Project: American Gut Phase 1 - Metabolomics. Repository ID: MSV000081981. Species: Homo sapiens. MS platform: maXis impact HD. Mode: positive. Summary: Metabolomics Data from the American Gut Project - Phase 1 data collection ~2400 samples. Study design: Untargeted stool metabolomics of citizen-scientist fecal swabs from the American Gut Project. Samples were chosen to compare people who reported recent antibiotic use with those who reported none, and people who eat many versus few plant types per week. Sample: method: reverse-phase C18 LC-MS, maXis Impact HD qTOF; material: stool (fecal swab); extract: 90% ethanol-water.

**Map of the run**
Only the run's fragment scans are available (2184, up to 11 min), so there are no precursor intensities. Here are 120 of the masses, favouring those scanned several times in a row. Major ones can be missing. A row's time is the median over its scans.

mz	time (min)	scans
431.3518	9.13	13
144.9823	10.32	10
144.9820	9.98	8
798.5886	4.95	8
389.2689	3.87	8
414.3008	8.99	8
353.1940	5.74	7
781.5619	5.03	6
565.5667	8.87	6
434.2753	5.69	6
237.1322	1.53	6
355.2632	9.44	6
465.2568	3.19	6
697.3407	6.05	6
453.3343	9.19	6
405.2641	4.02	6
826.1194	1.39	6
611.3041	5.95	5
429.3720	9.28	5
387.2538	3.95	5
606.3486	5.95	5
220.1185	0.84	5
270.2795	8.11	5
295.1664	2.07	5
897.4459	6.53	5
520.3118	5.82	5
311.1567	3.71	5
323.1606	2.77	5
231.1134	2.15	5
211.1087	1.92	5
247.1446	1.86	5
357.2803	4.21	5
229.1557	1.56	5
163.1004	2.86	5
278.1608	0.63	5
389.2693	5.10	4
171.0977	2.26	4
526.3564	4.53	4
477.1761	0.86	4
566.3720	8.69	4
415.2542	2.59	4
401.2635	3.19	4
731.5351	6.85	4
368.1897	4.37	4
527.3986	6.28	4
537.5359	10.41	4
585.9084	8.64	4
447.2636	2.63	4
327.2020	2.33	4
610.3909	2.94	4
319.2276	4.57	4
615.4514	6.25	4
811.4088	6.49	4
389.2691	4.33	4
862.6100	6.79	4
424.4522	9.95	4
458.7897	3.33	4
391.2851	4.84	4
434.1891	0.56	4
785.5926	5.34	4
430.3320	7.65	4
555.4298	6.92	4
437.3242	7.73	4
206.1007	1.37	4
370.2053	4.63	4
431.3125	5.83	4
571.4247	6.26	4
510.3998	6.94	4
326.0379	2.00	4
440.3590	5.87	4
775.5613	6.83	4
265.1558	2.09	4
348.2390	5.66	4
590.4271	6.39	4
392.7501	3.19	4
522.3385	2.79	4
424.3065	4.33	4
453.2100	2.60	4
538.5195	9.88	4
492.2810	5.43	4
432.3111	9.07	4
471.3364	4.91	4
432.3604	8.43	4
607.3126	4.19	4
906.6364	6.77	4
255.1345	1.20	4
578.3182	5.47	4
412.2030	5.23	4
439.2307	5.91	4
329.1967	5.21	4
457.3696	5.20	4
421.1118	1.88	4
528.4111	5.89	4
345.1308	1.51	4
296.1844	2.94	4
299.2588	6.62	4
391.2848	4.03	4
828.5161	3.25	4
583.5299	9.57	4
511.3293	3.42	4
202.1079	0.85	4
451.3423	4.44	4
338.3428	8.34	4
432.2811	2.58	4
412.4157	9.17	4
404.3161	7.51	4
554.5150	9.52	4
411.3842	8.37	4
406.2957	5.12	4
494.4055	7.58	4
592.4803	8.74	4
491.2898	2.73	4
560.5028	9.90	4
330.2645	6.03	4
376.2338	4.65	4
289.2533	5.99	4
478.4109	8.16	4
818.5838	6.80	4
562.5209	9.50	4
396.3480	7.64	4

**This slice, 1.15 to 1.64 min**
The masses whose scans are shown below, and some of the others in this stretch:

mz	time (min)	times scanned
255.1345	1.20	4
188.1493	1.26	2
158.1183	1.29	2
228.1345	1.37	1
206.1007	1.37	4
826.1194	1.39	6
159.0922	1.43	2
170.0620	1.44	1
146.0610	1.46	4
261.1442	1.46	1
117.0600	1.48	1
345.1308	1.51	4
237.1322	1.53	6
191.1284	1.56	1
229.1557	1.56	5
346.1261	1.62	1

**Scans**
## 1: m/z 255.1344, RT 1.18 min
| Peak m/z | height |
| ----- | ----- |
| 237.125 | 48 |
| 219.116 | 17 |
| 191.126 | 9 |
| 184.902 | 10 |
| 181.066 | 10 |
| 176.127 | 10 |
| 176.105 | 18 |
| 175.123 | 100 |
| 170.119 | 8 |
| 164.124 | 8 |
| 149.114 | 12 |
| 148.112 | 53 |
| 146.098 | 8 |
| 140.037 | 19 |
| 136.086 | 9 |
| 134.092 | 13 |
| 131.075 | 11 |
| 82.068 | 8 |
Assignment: [M+H]+ of C12H18N2O4, probably pyrraline, NC(CCCCn1c(C=O)ccc1CO)C(=O)O. Likely class: Carboxylic acids and derivatives.
Peak formulas, by exact mass: 237.125: C12H17N2O3+ | 175.123: C11H15N2+ | 170.119: C9H16NO2+ | 148.112: C10H14N+ | 146.098: C10H12N+
Chance of each structure for C12H18N2O4 [M+H]+: pyrraline, NC(CCCCn1c(C=O)ccc1CO)C(=O)O: 79% | something else: 21%

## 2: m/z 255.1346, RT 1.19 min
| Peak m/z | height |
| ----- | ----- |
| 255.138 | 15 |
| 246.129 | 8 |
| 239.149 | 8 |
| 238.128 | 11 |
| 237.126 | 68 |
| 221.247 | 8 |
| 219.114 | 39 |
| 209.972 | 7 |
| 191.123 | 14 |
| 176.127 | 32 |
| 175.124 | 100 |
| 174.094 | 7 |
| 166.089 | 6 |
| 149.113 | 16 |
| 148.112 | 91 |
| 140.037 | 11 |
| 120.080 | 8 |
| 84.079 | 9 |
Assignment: [M+H]+ of C12H18N2O4, probably pyrraline, NC(CCCCn1c(C=O)ccc1CO)C(=O)O. A better scan would help confirm this.
Peak formulas, by exact mass: 219.114: C12H15N2O2+ | 175.124: C11H15N2+ | 148.112: C10H14N+ | 120.080: C8H10N+
Chance of each structure for C12H18N2O4 [M+H]+: pyrraline, NC(CCCCn1c(C=O)ccc1CO)C(=O)O: 74% | something else: 26%

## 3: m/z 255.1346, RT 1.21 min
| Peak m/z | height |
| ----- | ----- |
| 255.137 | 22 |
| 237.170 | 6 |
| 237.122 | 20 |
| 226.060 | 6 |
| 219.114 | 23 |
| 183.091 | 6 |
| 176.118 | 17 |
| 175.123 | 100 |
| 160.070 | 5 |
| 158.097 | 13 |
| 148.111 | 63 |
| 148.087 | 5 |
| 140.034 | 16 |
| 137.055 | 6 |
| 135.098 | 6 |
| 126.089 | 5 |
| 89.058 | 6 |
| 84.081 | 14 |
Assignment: [M+H]+ of C12H18N2O4, probably pyrraline, NC(CCCCn1c(C=O)ccc1CO)C(=O)O.
Peak formulas, by exact mass: 255.137: C12H19N2O4+ (precursor) | 219.114: C12H15N2O2+ | 183.091: C12H11N2+ | 175.123: C11H15N2+ | 158.097: C11H12N+ | 148.111: C10H14N+ | 140.034: C6H6NO3+ | 137.055: C3H9N2O4+ | 84.081: C5H10N+
Chance of each structure for C12H18N2O4 [M+H]+: pyrraline, NC(CCCCn1c(C=O)ccc1CO)C(=O)O: 79% | something else: 21%

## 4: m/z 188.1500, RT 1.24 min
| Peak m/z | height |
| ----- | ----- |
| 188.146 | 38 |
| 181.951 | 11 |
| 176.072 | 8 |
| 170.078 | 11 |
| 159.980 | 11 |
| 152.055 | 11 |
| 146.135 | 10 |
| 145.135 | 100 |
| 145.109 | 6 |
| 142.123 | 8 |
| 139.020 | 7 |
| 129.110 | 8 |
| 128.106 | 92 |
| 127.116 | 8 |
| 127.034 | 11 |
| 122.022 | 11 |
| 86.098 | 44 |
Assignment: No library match. No formula scored well. Small ions: 145.135 C7H17N2O+.

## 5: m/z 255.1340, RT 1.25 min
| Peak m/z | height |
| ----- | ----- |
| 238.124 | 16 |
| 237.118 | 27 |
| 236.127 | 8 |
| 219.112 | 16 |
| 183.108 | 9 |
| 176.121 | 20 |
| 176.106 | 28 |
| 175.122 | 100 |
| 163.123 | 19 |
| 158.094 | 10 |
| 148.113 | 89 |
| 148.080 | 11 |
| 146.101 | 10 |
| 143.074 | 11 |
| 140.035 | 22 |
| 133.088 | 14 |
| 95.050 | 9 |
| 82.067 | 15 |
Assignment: Tentatively pyrraline, NC(CCCCn1c(C=O)ccc1CO)C(=O)O (C12H18N2O4, [M+H]+). Likely class: Carboxylic acids and derivatives.
Peak formulas, by exact mass: 219.112: C12H15N2O2+ | 175.122: C11H15N2+ | 163.123: C10H15N2+ | 148.113: C10H14N+ | 140.035: C6H6NO3+ | 133.088: C9H11N+•
Chance of each structure for C12H18N2O4 [M+H]+: pyrraline, NC(CCCCn1c(C=O)ccc1CO)C(=O)O: 60% | something else: 40%

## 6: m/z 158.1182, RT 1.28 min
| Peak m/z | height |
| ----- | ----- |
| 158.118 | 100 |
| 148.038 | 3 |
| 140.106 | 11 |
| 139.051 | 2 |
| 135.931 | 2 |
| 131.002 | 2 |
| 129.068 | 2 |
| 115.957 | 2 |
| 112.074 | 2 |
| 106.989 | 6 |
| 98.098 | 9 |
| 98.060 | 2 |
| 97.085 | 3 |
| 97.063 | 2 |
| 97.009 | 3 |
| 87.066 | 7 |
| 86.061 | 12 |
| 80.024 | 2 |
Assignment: Best ion formula, uncertain: C8H16NO2+.

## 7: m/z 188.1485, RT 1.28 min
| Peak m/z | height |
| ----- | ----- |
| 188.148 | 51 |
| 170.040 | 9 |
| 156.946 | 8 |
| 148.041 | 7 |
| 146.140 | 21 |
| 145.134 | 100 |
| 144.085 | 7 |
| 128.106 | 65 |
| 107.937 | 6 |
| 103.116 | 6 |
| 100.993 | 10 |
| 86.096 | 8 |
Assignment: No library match. No formula scored well.

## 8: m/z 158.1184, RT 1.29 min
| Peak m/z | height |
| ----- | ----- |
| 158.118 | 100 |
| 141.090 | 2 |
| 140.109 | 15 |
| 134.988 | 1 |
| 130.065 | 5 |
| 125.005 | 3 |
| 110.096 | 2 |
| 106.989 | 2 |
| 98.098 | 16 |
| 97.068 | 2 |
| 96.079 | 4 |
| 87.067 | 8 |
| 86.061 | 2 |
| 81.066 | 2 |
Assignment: Ion formula C8H16NO2+; adduct and structure open. A better scan would help confirm this.

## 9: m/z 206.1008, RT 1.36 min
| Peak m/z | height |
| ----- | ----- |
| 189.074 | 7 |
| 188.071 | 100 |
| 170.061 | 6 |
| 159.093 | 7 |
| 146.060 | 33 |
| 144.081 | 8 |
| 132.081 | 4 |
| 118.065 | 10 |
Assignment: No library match. No formula scored well. Small ions: 144.081 C10H10N+, 118.065 C8H8N+.

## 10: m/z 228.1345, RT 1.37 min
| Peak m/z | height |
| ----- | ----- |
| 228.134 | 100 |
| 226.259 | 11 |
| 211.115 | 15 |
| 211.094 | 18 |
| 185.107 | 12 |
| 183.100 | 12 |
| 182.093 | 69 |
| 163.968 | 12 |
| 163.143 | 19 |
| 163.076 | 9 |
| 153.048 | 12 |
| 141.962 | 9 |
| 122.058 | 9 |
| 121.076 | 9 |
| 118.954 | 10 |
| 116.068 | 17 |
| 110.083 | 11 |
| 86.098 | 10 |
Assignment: Best ion formula, uncertain: C10H18N3O3+. Another ion of the same compound would help confirm this.

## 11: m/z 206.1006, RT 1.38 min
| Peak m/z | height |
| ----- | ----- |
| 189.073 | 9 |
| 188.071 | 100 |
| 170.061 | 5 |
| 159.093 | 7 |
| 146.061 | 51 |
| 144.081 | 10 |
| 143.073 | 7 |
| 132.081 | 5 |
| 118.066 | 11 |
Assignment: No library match. No formula scored well. Small ions: 144.081 C10H10N+, 132.081 C9H10N+, 118.066 C8H8N+.

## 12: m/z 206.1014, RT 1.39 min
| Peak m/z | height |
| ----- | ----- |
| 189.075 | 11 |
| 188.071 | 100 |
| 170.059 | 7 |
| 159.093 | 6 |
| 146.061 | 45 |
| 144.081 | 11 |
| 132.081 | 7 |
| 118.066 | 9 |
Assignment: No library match. No formula scored well. Small ions: 144.081 C10H10N+, 132.081 C9H10N+, 118.066 C8H8N+.

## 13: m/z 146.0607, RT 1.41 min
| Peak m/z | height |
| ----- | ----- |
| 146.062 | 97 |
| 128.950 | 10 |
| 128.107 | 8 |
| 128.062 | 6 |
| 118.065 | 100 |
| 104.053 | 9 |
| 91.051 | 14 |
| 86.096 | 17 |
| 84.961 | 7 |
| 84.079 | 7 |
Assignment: Ion formula C9H8NO+; adduct and structure open. Likely class: Indoles and derivatives. A better scan would help confirm this.
Peak formulas, by exact mass: 146.062: C9H8NO+ (precursor) | 118.065: C8H8N+

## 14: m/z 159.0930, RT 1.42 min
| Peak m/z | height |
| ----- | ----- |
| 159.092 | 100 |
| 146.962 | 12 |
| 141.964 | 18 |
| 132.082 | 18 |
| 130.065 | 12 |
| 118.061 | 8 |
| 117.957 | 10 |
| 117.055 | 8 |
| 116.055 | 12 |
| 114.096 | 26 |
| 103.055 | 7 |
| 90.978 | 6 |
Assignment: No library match. No formula scored well. Precursor loses HCN to 132.082. Small ions: 132.082 C9H10N+, 130.065 C9H8N+, 103.055 C8H7+. Possible markers: 130.065 (indole methylene).

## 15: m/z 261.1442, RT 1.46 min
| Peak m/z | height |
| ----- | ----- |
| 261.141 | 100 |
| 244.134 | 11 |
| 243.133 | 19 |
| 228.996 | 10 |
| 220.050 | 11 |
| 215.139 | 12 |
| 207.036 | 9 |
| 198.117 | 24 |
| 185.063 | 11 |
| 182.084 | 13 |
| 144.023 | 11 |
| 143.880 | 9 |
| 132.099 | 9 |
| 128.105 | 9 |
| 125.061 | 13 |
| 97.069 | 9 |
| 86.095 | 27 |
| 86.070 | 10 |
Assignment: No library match. No formula scored well. Precursor loses H2O to 243.133, CH2O2 to 215.139. Small ions: 125.061 C7H9O2+.

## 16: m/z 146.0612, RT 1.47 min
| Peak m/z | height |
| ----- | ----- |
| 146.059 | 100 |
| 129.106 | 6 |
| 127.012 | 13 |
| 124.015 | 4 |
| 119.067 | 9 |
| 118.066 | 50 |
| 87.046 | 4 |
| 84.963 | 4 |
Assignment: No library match. No formula scored well. Precursor loses CO to 118.066. Small ions: 118.066 C8H8N+.

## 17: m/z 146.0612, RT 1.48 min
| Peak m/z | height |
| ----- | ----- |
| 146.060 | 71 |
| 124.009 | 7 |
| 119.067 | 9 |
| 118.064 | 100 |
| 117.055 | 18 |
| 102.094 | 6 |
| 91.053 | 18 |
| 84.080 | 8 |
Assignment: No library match. No formula scored well. Small ions: 84.080 C5H10N+.

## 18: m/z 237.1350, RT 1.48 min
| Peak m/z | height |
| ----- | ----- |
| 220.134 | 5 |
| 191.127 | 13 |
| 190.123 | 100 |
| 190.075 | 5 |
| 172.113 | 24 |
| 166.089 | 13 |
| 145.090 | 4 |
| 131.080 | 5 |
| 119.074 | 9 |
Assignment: Best ion formula, uncertain: C11H17N4O2+. Another ion of the same compound would help confirm this. Much of the strong signal is not assigned to this ion.

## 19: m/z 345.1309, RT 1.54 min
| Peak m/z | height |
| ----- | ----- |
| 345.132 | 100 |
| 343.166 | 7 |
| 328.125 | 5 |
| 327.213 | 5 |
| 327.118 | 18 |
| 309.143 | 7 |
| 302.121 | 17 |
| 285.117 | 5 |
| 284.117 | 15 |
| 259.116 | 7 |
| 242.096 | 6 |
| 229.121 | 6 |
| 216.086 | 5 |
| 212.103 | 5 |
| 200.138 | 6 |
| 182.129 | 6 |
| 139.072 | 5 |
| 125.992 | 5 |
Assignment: Best ion formula, uncertain: C17H22NaO6+.

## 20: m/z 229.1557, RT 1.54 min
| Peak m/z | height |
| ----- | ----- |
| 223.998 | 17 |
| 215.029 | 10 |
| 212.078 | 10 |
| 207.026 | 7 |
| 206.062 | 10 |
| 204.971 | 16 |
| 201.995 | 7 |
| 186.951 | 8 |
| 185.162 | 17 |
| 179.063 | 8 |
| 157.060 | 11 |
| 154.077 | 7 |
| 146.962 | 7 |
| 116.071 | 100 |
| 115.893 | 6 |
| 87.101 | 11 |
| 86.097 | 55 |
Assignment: Tentatively H-Ile-Pro-OH, CCC(C)C(N)C(=O)N1CCCC1C(=O)O or a related isomer (C11H20N2O3, [M+H]+). Likely class: Carboxylic acids and derivatives.
Peak formulas, by exact mass: 116.071: C5H10NO2+ | 86.097: C5H12N+
Chance of each structure for C11H20N2O3 [M+H]+: H-Ile-Pro-OH, CCC(C)C(N)C(=O)N1CCCC1C(=O)O: 20% | Leucylproline, CC(C)CC(N)C(=O)N1CCCC1C(=O)O: 10% | something else: 70%

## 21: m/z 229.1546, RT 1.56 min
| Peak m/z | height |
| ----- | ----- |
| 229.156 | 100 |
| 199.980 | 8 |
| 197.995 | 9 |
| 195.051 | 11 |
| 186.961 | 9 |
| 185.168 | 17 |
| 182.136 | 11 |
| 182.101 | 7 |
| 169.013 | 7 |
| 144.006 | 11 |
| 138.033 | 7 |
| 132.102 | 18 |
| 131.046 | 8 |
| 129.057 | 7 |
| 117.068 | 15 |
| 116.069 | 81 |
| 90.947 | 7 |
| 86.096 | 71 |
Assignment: Likely formula C11H20N2O3 ([M+H]+, ion C11H21N2O3+).

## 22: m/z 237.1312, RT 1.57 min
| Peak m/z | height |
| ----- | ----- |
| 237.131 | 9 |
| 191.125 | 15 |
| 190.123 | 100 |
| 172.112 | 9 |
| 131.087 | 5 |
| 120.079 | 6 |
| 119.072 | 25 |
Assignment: Likely formula C13H17NO3 ([M+H]+, ion C13H18NO3+). The selected precursor is its M+1 isotope peak.

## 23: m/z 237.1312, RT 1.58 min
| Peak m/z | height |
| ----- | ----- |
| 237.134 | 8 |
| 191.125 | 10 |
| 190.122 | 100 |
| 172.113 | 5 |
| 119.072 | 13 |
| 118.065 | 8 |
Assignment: Likely formula C13H17NO3 ([M+H]+, ion C13H18NO3+). The selected precursor is its M+1 isotope peak.

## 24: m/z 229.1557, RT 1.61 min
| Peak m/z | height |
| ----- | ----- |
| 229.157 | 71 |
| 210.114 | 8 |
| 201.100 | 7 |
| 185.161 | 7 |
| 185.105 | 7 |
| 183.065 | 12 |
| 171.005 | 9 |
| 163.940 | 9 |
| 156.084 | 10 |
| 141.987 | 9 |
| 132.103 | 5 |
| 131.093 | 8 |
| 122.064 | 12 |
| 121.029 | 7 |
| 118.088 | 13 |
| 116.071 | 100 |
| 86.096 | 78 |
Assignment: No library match. Candidate ion formulas, none certain: C11H21N2O3+ 0.18. Small ions: 132.103 C6H14NO2+, 116.071 C5H10NO2+, 86.096 C5H12N+. Possible markers: 86.096 (leucine or isoleucine immonium).

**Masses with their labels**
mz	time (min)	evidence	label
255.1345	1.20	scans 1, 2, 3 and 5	likely pyrraline, C12H18N2O4 [M+H]+
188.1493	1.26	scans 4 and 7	unassigned
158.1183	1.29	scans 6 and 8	tentatively C8H16NO2+
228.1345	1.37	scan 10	tentatively C10H18N3O3+
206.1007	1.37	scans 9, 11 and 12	unassigned
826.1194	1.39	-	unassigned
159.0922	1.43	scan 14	unassigned
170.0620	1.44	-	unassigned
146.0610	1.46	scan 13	probably C9H8NO+
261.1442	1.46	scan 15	unassigned
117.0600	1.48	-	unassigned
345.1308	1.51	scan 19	tentatively C17H22NaO6+
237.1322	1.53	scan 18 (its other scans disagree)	tentatively C11H17N4O2+ (the spectrum may be mixed)
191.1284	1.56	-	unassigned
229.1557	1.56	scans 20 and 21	tentatively H-Ile-Pro-OH or an isomer, C11H20N2O3 [M+H]+
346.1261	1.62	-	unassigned